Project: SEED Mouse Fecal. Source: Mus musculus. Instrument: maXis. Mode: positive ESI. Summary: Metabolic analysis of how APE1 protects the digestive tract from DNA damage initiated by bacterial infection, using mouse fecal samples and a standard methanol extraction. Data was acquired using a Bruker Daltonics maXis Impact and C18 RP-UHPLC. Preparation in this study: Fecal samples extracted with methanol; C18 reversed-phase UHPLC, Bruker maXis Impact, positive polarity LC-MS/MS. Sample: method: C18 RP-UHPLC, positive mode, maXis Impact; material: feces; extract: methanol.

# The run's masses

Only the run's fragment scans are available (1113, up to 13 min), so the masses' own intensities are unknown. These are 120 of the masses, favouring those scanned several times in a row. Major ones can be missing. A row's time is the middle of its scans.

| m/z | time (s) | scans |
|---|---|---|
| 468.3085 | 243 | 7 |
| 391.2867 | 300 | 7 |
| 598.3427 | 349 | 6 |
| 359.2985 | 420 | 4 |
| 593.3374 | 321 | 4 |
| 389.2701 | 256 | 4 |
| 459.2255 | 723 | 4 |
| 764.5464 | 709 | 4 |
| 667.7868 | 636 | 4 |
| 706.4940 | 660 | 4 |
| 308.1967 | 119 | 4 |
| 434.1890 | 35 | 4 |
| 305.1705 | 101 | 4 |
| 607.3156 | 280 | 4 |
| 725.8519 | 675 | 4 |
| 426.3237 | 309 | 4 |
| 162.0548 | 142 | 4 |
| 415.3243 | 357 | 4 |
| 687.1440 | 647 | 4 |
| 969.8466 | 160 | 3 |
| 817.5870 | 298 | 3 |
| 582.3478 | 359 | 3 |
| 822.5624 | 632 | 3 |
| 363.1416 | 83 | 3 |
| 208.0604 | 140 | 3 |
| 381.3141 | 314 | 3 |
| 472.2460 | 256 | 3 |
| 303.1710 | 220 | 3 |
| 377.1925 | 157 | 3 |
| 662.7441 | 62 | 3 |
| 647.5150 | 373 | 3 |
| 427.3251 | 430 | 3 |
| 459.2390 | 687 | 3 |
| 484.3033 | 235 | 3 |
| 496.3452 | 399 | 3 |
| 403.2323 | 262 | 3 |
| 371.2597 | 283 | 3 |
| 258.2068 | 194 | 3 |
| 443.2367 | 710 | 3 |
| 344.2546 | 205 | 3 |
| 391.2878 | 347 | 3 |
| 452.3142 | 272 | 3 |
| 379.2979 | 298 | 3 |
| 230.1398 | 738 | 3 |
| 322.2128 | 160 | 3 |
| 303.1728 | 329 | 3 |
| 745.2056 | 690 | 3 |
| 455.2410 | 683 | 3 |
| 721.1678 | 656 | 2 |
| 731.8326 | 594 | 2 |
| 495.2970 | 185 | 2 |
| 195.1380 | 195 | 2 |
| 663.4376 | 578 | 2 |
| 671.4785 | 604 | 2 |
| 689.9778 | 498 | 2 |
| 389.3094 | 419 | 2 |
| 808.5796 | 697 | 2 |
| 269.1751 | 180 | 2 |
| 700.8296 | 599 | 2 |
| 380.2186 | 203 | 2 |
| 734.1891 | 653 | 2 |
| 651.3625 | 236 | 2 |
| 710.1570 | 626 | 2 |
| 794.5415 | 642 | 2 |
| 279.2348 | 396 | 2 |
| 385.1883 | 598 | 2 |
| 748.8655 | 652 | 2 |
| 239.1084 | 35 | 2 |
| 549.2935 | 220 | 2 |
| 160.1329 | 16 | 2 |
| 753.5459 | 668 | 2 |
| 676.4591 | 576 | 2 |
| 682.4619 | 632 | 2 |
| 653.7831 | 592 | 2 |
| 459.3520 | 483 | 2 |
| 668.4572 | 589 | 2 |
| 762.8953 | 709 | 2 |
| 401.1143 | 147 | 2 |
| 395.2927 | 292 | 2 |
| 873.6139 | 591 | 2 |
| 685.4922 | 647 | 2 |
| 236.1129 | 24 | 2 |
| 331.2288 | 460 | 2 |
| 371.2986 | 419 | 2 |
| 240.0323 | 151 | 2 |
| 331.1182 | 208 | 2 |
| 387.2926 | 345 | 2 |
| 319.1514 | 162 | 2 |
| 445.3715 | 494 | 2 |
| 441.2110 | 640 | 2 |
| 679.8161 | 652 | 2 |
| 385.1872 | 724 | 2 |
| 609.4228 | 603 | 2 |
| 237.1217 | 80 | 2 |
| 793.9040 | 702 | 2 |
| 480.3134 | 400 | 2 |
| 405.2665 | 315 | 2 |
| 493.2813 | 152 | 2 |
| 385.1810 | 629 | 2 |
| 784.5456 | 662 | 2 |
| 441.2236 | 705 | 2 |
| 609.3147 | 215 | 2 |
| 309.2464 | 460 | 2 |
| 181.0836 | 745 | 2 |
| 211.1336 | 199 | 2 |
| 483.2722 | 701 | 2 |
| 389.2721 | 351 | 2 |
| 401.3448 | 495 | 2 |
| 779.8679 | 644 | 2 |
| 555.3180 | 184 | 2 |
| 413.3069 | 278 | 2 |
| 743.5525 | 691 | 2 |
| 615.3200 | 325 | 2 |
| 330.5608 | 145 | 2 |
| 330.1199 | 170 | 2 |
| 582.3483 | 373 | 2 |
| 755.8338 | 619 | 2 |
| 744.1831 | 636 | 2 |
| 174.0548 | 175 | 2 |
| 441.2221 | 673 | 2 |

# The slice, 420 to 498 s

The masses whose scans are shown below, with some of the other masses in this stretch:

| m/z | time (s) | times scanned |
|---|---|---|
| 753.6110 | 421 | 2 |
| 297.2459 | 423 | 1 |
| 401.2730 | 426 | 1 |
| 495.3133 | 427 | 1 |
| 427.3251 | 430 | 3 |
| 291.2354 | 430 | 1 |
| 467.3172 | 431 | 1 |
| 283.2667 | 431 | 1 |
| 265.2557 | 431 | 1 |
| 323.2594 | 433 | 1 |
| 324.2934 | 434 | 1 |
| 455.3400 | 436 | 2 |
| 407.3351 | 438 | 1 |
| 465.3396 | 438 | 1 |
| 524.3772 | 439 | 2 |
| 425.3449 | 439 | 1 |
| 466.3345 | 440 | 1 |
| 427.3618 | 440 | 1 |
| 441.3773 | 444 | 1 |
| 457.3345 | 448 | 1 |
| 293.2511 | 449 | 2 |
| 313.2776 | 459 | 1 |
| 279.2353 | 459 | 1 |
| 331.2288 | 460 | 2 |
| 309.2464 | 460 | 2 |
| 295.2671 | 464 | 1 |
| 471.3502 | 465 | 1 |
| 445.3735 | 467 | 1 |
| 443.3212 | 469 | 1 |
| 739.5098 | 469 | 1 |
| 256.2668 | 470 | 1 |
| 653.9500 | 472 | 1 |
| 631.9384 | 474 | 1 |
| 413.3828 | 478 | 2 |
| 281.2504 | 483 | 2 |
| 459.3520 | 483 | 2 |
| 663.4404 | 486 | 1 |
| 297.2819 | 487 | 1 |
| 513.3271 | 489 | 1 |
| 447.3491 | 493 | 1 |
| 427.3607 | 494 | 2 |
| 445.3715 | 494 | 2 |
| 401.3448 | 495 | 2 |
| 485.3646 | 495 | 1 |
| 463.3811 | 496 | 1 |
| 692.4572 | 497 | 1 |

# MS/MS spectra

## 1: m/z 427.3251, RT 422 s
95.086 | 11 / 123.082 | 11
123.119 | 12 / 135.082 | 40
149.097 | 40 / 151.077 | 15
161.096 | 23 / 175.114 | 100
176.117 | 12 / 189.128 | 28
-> Candidate ion formulas, none certain: C28H43O3+, score 0.52. If C28H43O3+: assigned ions: 189.128 C13H17O+, 175.114 C12H15O+, 161.096 C11H13O+, 151.077 C9H11O2+, 149.097 C10H13O+, 135.082 C9H11O+, 123.119 C9H15+, 123.082 C8H11O+, 95.086 C7H11+.

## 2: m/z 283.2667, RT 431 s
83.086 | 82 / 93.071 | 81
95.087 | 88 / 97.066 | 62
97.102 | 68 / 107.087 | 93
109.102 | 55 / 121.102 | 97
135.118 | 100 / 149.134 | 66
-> C18H35O2+; most likely C18H34O2 as [M+H]+. No structure assigned. Estimated probability 0.86. Class: Fatty Acyls.
Assigned peaks:
83.086 C6H11+
93.071 C7H9+
95.087 C7H11+
97.066 C6H9O+
97.102 C7H13+
107.087 C8H11+
109.102 C8H13+
121.102 C9H13+
135.118 C10H15+
149.134 C11H17+

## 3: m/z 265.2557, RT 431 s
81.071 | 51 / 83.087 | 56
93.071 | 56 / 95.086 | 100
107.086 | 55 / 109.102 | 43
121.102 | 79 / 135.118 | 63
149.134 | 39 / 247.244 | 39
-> Appears at about the same time as scan 2, and the two masses fit one molecule, C18H34O2, as [M+H]+ there and [M+H-H2O]+ here. So this ion is probably C18H33O+.
Assigned peaks:
81.071 C6H9+
83.087 C6H11+
93.071 C7H9+
95.086 C7H11+
107.086 C8H11+
109.102 C8H13+
121.102 C9H13+
135.118 C10H15+
149.134 C11H17+
247.244 C18H31+ loss of H2O

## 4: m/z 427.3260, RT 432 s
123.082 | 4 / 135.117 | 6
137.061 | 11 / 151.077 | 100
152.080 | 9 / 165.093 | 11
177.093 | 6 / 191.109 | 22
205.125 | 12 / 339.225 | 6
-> Best ion formula, uncertain: C28H43O3+. Estimated probability 0.82. Class: Prenol lipids.
Ranked candidates for C28H42O3 [M+H]+:
13'-Hydroxy-gamma-tocotrienol, CC(=CCCC(C)=CCCC(C)=CCCC1(C)CCc2cc(O)c(C)c(C)c2O1)CO 30%
something else 70%
Assigned peaks:
123.082 C8H11O+
135.117 C10H15+
137.061 C8H9O2+
151.077 C9H11O2+
165.093 C10H13O2+
177.093 C11H13O2+
191.109 C12H15O2+
205.125 C13H17O2+

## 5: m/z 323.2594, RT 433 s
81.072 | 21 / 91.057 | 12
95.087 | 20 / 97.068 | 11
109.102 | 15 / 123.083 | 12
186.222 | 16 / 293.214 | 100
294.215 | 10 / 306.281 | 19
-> Best ion formula, uncertain: C18H36NaO3+. This scan alone may not settle the call. Much of the strong signal is not assigned to this ion.

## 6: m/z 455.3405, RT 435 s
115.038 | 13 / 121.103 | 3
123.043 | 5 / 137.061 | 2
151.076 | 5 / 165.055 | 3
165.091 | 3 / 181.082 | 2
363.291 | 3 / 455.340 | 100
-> Best ion formula, uncertain: C24H48NaO6+. This scan alone may not settle the call. Estimated probability 0.77.
Assigned peaks:
121.103 C9H13+
137.061 C8H9O2+
151.076 C9H11O2+
455.340 C24H48NaO6+ precursor

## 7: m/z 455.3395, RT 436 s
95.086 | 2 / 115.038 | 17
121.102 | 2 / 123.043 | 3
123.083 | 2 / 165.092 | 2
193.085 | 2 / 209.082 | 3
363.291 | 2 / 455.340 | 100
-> Best ion formula, uncertain: C24H48NaO6+. This scan alone may not settle the call. Estimated probability 0.77.
Assigned peaks:
95.086 C7H11+
121.102 C9H13+
165.092 C10H13O2+
455.340 C24H48NaO6+ precursor

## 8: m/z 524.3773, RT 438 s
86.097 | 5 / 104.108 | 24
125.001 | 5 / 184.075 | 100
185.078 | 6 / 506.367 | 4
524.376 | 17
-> The ion is C26H55NO7P+. Estimated probability 0.98. Class: Glycerophospholipids. This scan alone may not settle the call.
Assigned peaks:
86.097 C5H12N+
104.108 C5H14NO+
125.001 C2H6O4P+
506.367 C26H53NO6P+ loss of H2O
524.376 C26H55NO7P+ precursor

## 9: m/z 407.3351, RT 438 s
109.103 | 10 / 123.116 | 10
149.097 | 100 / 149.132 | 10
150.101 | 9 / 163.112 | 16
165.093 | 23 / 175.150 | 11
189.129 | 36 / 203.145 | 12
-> Best ion formula, uncertain: C29H43O+. This ion alone may not settle the call. Estimated probability 0.76.
Assigned peaks:
109.103 C8H13+
123.116 C9H15+
149.097 C10H13O+
149.132 C11H17+
163.112 C11H15O+
175.150 C13H19+
189.129 C13H17O+
203.145 C14H19O+

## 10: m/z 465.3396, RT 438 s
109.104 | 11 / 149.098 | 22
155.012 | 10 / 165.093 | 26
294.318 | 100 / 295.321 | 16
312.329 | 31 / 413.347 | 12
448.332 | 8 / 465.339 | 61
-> Best ion formula, uncertain: C24H50O6P+. This scan alone may not settle the call. Much of the strong signal is not assigned to this ion.

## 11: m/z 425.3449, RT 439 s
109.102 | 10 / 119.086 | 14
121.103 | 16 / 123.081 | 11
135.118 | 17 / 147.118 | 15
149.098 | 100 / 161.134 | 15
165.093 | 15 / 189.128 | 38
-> [M+H]+ of C29H44O2; a weak lead is alpha-Tocotrienol, CC(C)=CCCC(C)=CCCC(C)=CCCC1(C)CCc2c(C)c(O)c(C)c(C)c2O1 or something close to it. Estimated probability 0.51. Class: Prenol lipids.
Ranked candidates for C29H44O2 [M+H]+:
alpha-Tocotrienol, CC(C)=CCCC(C)=CCCC(C)=CCCC1(C)CCc2c(C)c(O)c(C)c(C)c2O1 42%
CC(=CCCC(C)=CCCC(C)=CCCC1(C)CCc2c(C)cc(C)c(C)c2O1)CO (in silico) 10%
something else 48%
Assigned peaks:
109.102 C8H13+
119.086 C9H11+
121.103 C9H13+
123.081 C8H11O+
135.118 C10H15+
147.118 C11H15+
149.098 C10H13O+
161.134 C12H17+
165.093 C10H13O2+
189.128 C13H17O+

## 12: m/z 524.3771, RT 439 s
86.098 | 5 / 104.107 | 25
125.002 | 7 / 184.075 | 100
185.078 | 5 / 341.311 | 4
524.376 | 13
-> The ion is C26H55NO7P+. Estimated probability 1.00. Class: Glycerophospholipids.
Assigned peaks:
86.098 C5H12N+
104.107 C5H14NO+
125.002 C2H6O4P+
524.376 C26H55NO7P+ precursor

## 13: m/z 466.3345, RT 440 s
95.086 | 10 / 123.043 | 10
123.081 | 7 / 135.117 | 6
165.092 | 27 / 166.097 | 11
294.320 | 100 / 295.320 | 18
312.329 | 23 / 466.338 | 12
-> Likely the lipid LPE O-18:1 (C23H48NO6P, [M+H]+). This scan alone may not settle the call. Estimated probability 0.71.
Assigned peaks:
95.086 C7H11+
123.081 C8H11O+
135.117 C10H15+
165.092 C10H13O2+
294.320 C20H40N+
312.329 C20H42NO+

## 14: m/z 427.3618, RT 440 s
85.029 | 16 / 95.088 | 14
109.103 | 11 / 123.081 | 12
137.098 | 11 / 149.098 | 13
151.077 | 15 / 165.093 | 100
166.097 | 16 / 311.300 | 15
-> Best ion formula, uncertain: C29H47O2+. This scan alone may not settle the call. Estimated probability 0.79.
Assigned peaks:
85.029 C4H5O2+
123.081 C8H11O+
137.098 C9H13O+
149.098 C10H13O+
151.077 C9H11O2+
165.093 C10H13O2+

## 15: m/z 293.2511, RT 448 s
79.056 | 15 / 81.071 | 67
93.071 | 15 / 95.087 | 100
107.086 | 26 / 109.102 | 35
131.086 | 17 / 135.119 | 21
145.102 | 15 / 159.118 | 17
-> C19H33O2+; most likely C19H32O2 as [M+H]+. No structure assigned. Estimated probability 0.92. Class: Fatty Acyls.
Assigned peaks:
79.056 C6H7+
81.071 C6H9+
93.071 C7H9+
95.087 C7H11+
107.086 C8H11+
109.102 C8H13+
131.086 C10H11+
135.119 C10H15+
145.102 C11H13+
159.118 C12H15+

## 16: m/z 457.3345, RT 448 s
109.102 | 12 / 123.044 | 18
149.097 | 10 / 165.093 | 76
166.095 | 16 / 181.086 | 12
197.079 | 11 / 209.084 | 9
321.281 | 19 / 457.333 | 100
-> Best ion formula, uncertain: C29H45O4+. Estimated probability 0.59.
Ranked candidates for C29H44O4 [M+H]+:
CC(=CCCC(C)=CCCC1(C)CCc2c(C)c(O)c(C)c(C)c2O1)CCC=C(CO)CO 44%
something else 56%
Assigned peaks:
109.102 C8H13+
149.097 C10H13O+
165.093 C10H13O2+
181.086 C10H13O3+
209.084 C11H13O4+
321.281 C21H37O2+
457.333 C29H45O4+ precursor

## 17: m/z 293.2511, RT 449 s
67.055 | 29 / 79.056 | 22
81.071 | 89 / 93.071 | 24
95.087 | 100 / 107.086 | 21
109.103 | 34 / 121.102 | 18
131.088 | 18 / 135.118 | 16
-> A weak lead: FA 18:3 methyl ester, C19H32O2, [M+H]+. Estimated probability 0.83.
Assigned peaks:
67.055 C5H7+
79.056 C6H7+
81.071 C6H9+
93.071 C7H9+
95.087 C7H11+
107.086 C8H11+
109.103 C8H13+
121.102 C9H13+
131.088 C10H11+
135.118 C10H15+

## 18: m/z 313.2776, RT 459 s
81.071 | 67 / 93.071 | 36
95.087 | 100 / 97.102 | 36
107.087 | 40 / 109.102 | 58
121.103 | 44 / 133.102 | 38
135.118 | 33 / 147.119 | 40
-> C19H37O3+; most likely C19H36O3 as [M+H]+. No structure assigned. Estimated probability 0.79.
Assigned peaks:
81.071 C6H9+
93.071 C7H9+
95.087 C7H11+
97.102 C7H13+
107.087 C8H11+
109.102 C8H13+
121.103 C9H13+
133.102 C10H13+
135.118 C10H15+
147.119 C11H15+

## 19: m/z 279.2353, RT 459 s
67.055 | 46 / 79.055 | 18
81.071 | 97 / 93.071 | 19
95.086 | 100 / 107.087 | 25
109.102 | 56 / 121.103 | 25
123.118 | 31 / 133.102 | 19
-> Likely the lipid FA 18:3 (C18H30O2, [M+H]+). Estimated probability 0.81.
Assigned peaks:
67.055 C5H7+
79.055 C6H7+
81.071 C6H9+
93.071 C7H9+
95.086 C7H11+
107.087 C8H11+
109.102 C8H13+
121.103 C9H13+
123.118 C9H15+
133.102 C10H13+

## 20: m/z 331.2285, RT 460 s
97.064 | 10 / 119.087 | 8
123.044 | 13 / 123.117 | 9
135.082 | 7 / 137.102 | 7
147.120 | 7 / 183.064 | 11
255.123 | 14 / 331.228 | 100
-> The ion is C19H32NaO3+. This ion alone may not settle the call.

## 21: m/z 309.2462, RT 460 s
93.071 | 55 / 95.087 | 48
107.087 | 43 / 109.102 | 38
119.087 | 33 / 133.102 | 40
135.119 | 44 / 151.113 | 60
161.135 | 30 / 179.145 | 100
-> The ion is C19H33O3+. Estimated probability 1.00.
Assigned peaks:
93.071 C7H9+
95.087 C7H11+
107.087 C8H11+
109.102 C8H13+
119.087 C9H11+
133.102 C10H13+
135.119 C10H15+
151.113 C10H15O+
161.135 C12H17+
179.145 C12H19O+

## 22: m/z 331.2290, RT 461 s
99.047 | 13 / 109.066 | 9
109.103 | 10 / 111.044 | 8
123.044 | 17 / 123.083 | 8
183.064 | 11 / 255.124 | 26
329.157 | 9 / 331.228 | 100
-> Best ion formula, uncertain: C21H31O3+. This scan alone may not settle the call. Estimated probability 0.71.
Ranked candidates for C21H30O3 [M+H]+:
6beta-hydroxyprogesterone, CC(=O)C1CCC2C3CC(O)C4=CC(=O)CCC4(C)C3CCC12C 22%
something else 78%
Assigned peaks:
109.066 C7H9O+
109.103 C8H13+
111.044 C6H7O2+
123.083 C8H11O+
331.228 C21H31O3+ precursor

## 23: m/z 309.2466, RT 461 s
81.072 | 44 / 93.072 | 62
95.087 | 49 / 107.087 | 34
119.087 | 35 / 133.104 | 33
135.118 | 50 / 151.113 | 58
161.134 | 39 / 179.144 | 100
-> A weak lead: FA 18:3;O methyl ester, C19H32O3, [M+H]+. Estimated probability 0.63.
Assigned peaks:
81.072 C6H9+
93.072 C7H9+
95.087 C7H11+
107.087 C8H11+
119.087 C9H11+
135.118 C10H15+
151.113 C10H15O+
161.134 C12H17+
179.144 C12H19O+

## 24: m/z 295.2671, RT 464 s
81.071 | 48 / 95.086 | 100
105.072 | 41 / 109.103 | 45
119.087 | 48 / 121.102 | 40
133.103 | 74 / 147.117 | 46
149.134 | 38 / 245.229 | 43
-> A weak lead: FA 18:1;O methyl ester, C19H36O3, [M+H-H2O]+. This scan alone may not settle the call. Estimated probability 0.52.
Assigned peaks:
81.071 C6H9+
95.086 C7H11+
105.072 C8H9+
109.103 C8H13+
119.087 C9H11+
121.102 C9H13+
133.103 C10H13+
147.117 C11H15+
149.134 C11H17+
245.229 C18H29+

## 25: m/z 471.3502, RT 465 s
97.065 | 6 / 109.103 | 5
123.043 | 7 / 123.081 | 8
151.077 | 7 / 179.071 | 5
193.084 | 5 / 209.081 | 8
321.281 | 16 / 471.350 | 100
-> Best ion formula, uncertain: C30H47O4+. Estimated probability 0.76.
Assigned peaks:
97.065 C6H9O+
109.103 C8H13+
123.081 C8H11O+
151.077 C9H11O2+
179.071 C10H11O3+
209.081 C11H13O4+
321.281 C21H37O2+
471.350 C30H47O4+ precursor

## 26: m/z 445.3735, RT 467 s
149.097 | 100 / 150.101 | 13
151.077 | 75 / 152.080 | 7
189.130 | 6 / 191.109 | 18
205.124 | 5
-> Best ion formula, uncertain: C29H49O3+. The call may need more than this one scan. Estimated probability 0.57.
Assigned peaks:
149.097 C10H13O+
151.077 C9H11O2+
189.130 C13H17O+
191.109 C12H15O2+
205.124 C13H17O2+

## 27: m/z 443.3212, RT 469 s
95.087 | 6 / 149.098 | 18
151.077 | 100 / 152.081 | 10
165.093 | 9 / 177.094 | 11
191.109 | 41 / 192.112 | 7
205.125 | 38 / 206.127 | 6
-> [M+H]+ of C28H42O4; a weak lead is CC(=CCCC1(C)CCc2c(C)c(O)cc(C)c2O1)CCC=C(C)CCCC(C)C(=O)O or something close to it. Estimated probability 0.52. Class: Prenol lipids.
Ranked candidates for C28H42O4 [M+H]+:
CC(=CCCC1(C)CCc2c(C)c(O)cc(C)c2O1)CCC=C(C)CCCC(C)C(=O)O 8%
COc1cc(C)c2c(c1)CCC(C)(CCC=C(C)CCC=C(C)CCCC(C)C(=O)O)O2 8%
CC(=CCCC1(C)CCc2cc(O)c(C)c(C)c2O1)CCC=C(C)CCCC(C)C(=O)O (in silico) 7%
COC(=O)C(C)CCCC(C)=CCCC(C)=CCCC1(C)CCc2cc(O)cc(C)c2O1 4%
something else 73%
Assigned peaks:
95.087 C7H11+
149.098 C10H13O+
151.077 C9H11O2+
165.093 C10H13O2+
191.109 C12H15O2+
205.125 C13H17O2+

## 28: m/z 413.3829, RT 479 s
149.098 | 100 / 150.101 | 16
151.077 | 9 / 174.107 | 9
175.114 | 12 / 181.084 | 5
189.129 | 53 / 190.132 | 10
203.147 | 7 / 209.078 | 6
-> [M+H-H2O]+ of C29H50O2; probably alpha-Tocopherol, Cc1c(C)c2c(c(C)c1O)CCC(C)(CCCC(C)CCCC(C)CCCC(C)C)O2 or a near isomer. Estimated probability 0.87.
Assigned peaks:
149.098 C10H13O+
175.114 C12H15O+
189.129 C13H17O+

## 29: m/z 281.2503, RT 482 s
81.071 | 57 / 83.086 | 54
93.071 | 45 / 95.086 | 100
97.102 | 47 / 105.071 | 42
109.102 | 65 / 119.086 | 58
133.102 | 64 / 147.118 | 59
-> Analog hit: 16-hydroxypalmitic acid | O=C(O)CCCCCCCCCCCCCCCO | [M+H-H2O]+ | delta +26.0157 | +C2H2. Ion formula C18H33O2+. Suggests C2H2 more (two carbons and a double bond). The scaffold is a hypothesis.
Assigned peaks:
81.071 C6H9+
83.086 C6H11+
93.071 C7H9+
95.086 C7H11+
97.102 C7H13+
105.071 C8H9+
109.102 C8H13+
119.086 C9H11+
133.102 C10H13+
147.118 C11H15+

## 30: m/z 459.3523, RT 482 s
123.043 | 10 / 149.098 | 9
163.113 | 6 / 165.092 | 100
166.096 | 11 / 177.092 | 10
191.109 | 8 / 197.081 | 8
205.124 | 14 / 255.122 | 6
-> Best ion formula, uncertain: C29H47O4+. Estimated probability 0.52. Class: Prenol lipids.
Assigned peaks:
149.098 C10H13O+
163.113 C11H15O+
165.092 C10H13O2+
177.092 C11H13O2+
191.109 C12H15O2+
197.081 C10H13O4+
205.124 C13H17O2+

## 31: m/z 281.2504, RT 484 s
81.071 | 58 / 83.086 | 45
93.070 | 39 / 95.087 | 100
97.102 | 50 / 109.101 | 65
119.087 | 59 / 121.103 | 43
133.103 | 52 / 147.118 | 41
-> The ion is C18H33O2+. Estimated probability 1.00. Class: Fatty Acyls.
Assigned peaks:
81.071 C6H9+
83.086 C6H11+
93.070 C7H9+
95.087 C7H11+
97.102 C7H13+
109.101 C8H13+
119.087 C9H11+
121.103 C9H13+
133.103 C10H13+
147.118 C11H15+

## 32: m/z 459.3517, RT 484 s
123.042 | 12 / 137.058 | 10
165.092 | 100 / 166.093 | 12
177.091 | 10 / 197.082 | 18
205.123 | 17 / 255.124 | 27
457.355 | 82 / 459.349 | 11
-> The ion is C29H47O4+. This scan alone may not settle the call. Estimated probability 0.92.
Assigned peaks:
137.058 C8H9O2+
165.092 C10H13O2+
177.091 C11H13O2+
197.082 C10H13O4+
205.123 C13H17O2+
459.349 C29H47O4+ precursor

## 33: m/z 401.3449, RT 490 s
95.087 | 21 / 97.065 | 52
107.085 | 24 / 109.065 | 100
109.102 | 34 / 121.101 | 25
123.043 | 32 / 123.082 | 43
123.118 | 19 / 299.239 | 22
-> Best ion formula, uncertain: C27H45O2+. Estimated probability 0.86.
Assigned peaks:
95.087 C7H11+
97.065 C6H9O+
107.085 C8H11+
109.065 C7H9O+
109.102 C8H13+
121.101 C9H13+
123.082 C8H11O+
123.118 C9H15+
299.239 C21H31O+

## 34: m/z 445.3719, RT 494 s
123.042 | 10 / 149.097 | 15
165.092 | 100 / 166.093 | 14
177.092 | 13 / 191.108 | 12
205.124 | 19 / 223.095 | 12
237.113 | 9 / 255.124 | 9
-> The ion is C29H49O3+. Estimated probability 1.00. Class: Prenol lipids.
Ranked candidates for C29H48O3 [M+H]+:
Cc1c(C)c2c(c(C)c1O)CC(=O)C(C)(CCCC(C)CCCC(C)CCCC(C)C)O2 7%
Cc1c(C)c2c(c(C)c1O)CCC(C)(CCCC(C)CCCC(C)CCCC(C)C=O)O2 (in silico) 5%
something else 88%
Assigned peaks:
149.097 C10H13O+
165.092 C10H13O2+
177.092 C11H13O2+
191.108 C12H15O2+
205.124 C13H17O2+

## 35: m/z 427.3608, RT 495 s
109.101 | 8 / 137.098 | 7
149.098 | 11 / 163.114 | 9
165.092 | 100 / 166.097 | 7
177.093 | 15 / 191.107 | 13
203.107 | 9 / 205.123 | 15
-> The ion is C29H47O2+. Estimated probability 0.94. Class: Prenol lipids.
Ranked candidates for C29H46O2 [M+H]+:
CC(C)=CCCC(C)=CCCC(C)CCCC1(C)CCc2c(C)c(O)c(C)c(C)c2O1 48%
something else 52%
Assigned peaks:
109.101 C8H13+
137.098 C9H13O+
149.098 C10H13O+
163.114 C11H15O+
165.092 C10H13O2+
177.093 C11H13O2+
191.107 C12H15O2+
203.107 C13H15O2+
205.123 C13H17O2+

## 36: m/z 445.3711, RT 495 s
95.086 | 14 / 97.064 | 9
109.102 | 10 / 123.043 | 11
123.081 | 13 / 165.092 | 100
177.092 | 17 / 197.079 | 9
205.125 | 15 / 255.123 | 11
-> Best ion formula, uncertain: C29H49O3+. Estimated probability 0.79. Class: Prenol lipids.
Assigned peaks:
95.086 C7H11+
97.064 C6H9O+
109.102 C8H13+
123.081 C8H11O+
165.092 C10H13O2+
177.092 C11H13O2+
205.125 C13H17O2+

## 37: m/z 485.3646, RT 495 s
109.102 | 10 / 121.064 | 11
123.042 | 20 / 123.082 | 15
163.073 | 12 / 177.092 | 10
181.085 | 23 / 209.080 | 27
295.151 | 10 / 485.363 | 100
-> C29H50NaO4+; most likely C29H50O4 as [M+Na]+. No structure assigned. Estimated probability 0.86. Class: Prenol lipids. This ion alone may not settle the call.
Assigned peaks:
109.102 C8H13+
123.082 C8H11O+
163.073 C8H12NaO2+
177.092 C11H13O2+
485.363 C29H50NaO4+ precursor

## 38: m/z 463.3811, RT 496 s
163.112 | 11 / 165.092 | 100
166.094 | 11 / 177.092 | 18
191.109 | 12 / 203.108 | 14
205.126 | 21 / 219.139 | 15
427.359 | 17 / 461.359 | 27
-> Comes out with scan 37, and the two masses fit one molecule, C29H50O4, as [M+Na]+ there and [M+H]+ here. So this ion is probably C29H51O4+.
Ranked candidates for C29H50O4 [M+H]+:
CC1=C(C)C(=O)C(CCC(C)(O)CCCC(C)CCCC(C)CCCC(C)CO)=C(C)C1=O 20%
CC1=C(C)C2(OO)OC(C)(CCCC(C)CCCC(C)CCCC(C)C)CCC2=C(C)C1=O 4%
Cc1c(C)c2c(c(C)c1O)CCC(C)(CCCC(C)CCCC(C)(O)CCCC(C)(C)O)O2 4%
Cc1c(C)c2c(c(C)c1O)CC(OO)C(C)(CCCC(C)CCCC(C)CCCC(C)C)O2 4%
something else 68%
Assigned peaks:
163.112 C11H15O+
165.092 C10H13O2+
177.092 C11H13O2+
191.109 C12H15O2+
203.108 C13H15O2+
219.139 C14H19O2+
427.359 C29H47O2+ loss of 2 H2O

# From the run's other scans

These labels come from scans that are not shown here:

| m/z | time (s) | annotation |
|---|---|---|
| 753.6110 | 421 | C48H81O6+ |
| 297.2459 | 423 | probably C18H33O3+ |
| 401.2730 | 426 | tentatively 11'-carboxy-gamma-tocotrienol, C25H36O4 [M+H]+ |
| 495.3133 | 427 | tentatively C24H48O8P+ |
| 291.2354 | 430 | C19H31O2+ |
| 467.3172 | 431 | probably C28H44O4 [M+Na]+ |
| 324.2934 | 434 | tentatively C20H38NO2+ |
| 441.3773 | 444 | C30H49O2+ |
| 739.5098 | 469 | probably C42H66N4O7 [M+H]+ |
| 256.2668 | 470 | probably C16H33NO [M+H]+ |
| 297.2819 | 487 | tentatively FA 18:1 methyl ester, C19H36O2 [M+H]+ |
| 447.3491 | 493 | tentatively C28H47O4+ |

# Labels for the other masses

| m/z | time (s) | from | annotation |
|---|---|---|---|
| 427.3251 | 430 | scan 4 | tentatively C28H43O3+ |
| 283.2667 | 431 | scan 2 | probably C18H34O2 [M+H]+ |
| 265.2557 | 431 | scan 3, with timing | probably [M+H-H2O]+ of the molecule that gives 283.2667 (C18H34O2) |
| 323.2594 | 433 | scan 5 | tentatively C18H36NaO3+ (the spectrum may be mixed) |
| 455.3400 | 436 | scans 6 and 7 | tentatively C24H48NaO6+ |
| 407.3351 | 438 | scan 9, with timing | probably [M+H-H2O]+ of the molecule that gives 425.3449 (tentatively alpha-Tocotrienol or an isomer) |
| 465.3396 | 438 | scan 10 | tentatively C24H50O6P+ (the spectrum may be mixed) |
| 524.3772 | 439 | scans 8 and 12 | probably C26H55NO7P+ |
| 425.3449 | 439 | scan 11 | tentatively alpha-Tocotrienol or an isomer, C29H44O2 [M+H]+ |
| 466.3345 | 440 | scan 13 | likely LPE O-18:1, C23H48NO6P [M+H]+ |
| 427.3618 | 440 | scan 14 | tentatively C29H47O2+ |
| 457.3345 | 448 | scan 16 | tentatively C29H45O4+ |
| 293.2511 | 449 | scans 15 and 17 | tentatively FA 18:3 methyl ester, C19H32O2 [M+H]+ |
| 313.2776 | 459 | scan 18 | probably C19H36O3 [M+H]+ |
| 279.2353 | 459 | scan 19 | likely FA 18:3, C18H30O2 [M+H]+ |
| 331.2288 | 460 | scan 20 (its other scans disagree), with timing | probably [M+Na]+ of the molecule that gives 309.2464 (tentatively FA 18:3;O methyl ester) |
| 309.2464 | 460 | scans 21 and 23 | tentatively FA 18:3;O methyl ester, C19H32O3 [M+H]+ |
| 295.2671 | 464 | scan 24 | tentatively FA 18:1;O methyl ester, C19H36O3 [M+H-H2O]+ |
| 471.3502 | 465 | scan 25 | tentatively C30H47O4+ |
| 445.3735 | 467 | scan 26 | tentatively C29H49O3+ |
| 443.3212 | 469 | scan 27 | tentatively CC(=CCCC1(C)CCc2c(C)c(O)cc(C)c2O1)CCC=C(C)CCCC(C)C(=O)O or an isomer, C28H42O4 [M+H]+ |
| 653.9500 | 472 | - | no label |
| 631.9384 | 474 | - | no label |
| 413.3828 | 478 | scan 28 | likely alpha-Tocopherol or an isomer, C29H50O2 [M+H-H2O]+ |
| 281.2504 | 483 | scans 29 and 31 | C18H33O2+ |
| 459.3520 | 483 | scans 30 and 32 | tentatively C29H47O4+ |
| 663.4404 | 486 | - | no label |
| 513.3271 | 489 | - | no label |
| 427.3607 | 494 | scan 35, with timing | probably [M+H-2H2O]+ of the molecule that gives 463.3811 (C29H50O4) |
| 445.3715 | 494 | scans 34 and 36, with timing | probably [M+H-H2O]+ of the molecule that gives 463.3811 (C29H50O4) |
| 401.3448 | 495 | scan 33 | tentatively C27H45O2+ |
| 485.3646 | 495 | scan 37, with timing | probably [M+Na]+ of the molecule that gives 463.3811 (C29H50O4) |
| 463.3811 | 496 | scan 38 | probably C29H50O4 [M+H]+ |
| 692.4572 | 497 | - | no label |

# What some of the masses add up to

- At 431 s, 2 masses probably come from one molecule, C18H34O2: 283.2667 [M+H]+ and 265.2557 [M+H-H2O]+.
- At 439 s, 2 masses probably come from one molecule, tentatively alpha-Tocotrienol or an isomer (C29H44O2): 425.3449 [M+H]+ and 407.3351 [M+H-H2O]+.
- At 460 s, 2 masses probably come from one molecule, tentatively FA 18:3;O methyl ester (C19H32O3): 309.2464 [M+H]+ and 331.2288 [M+Na]+.
- At 496 s, 4 masses probably come from one molecule, C29H50O4: 463.3811 [M+H]+, 485.3646 [M+Na]+, 445.3715 [M+H-H2O]+ and 427.3607 [M+H-2H2O]+.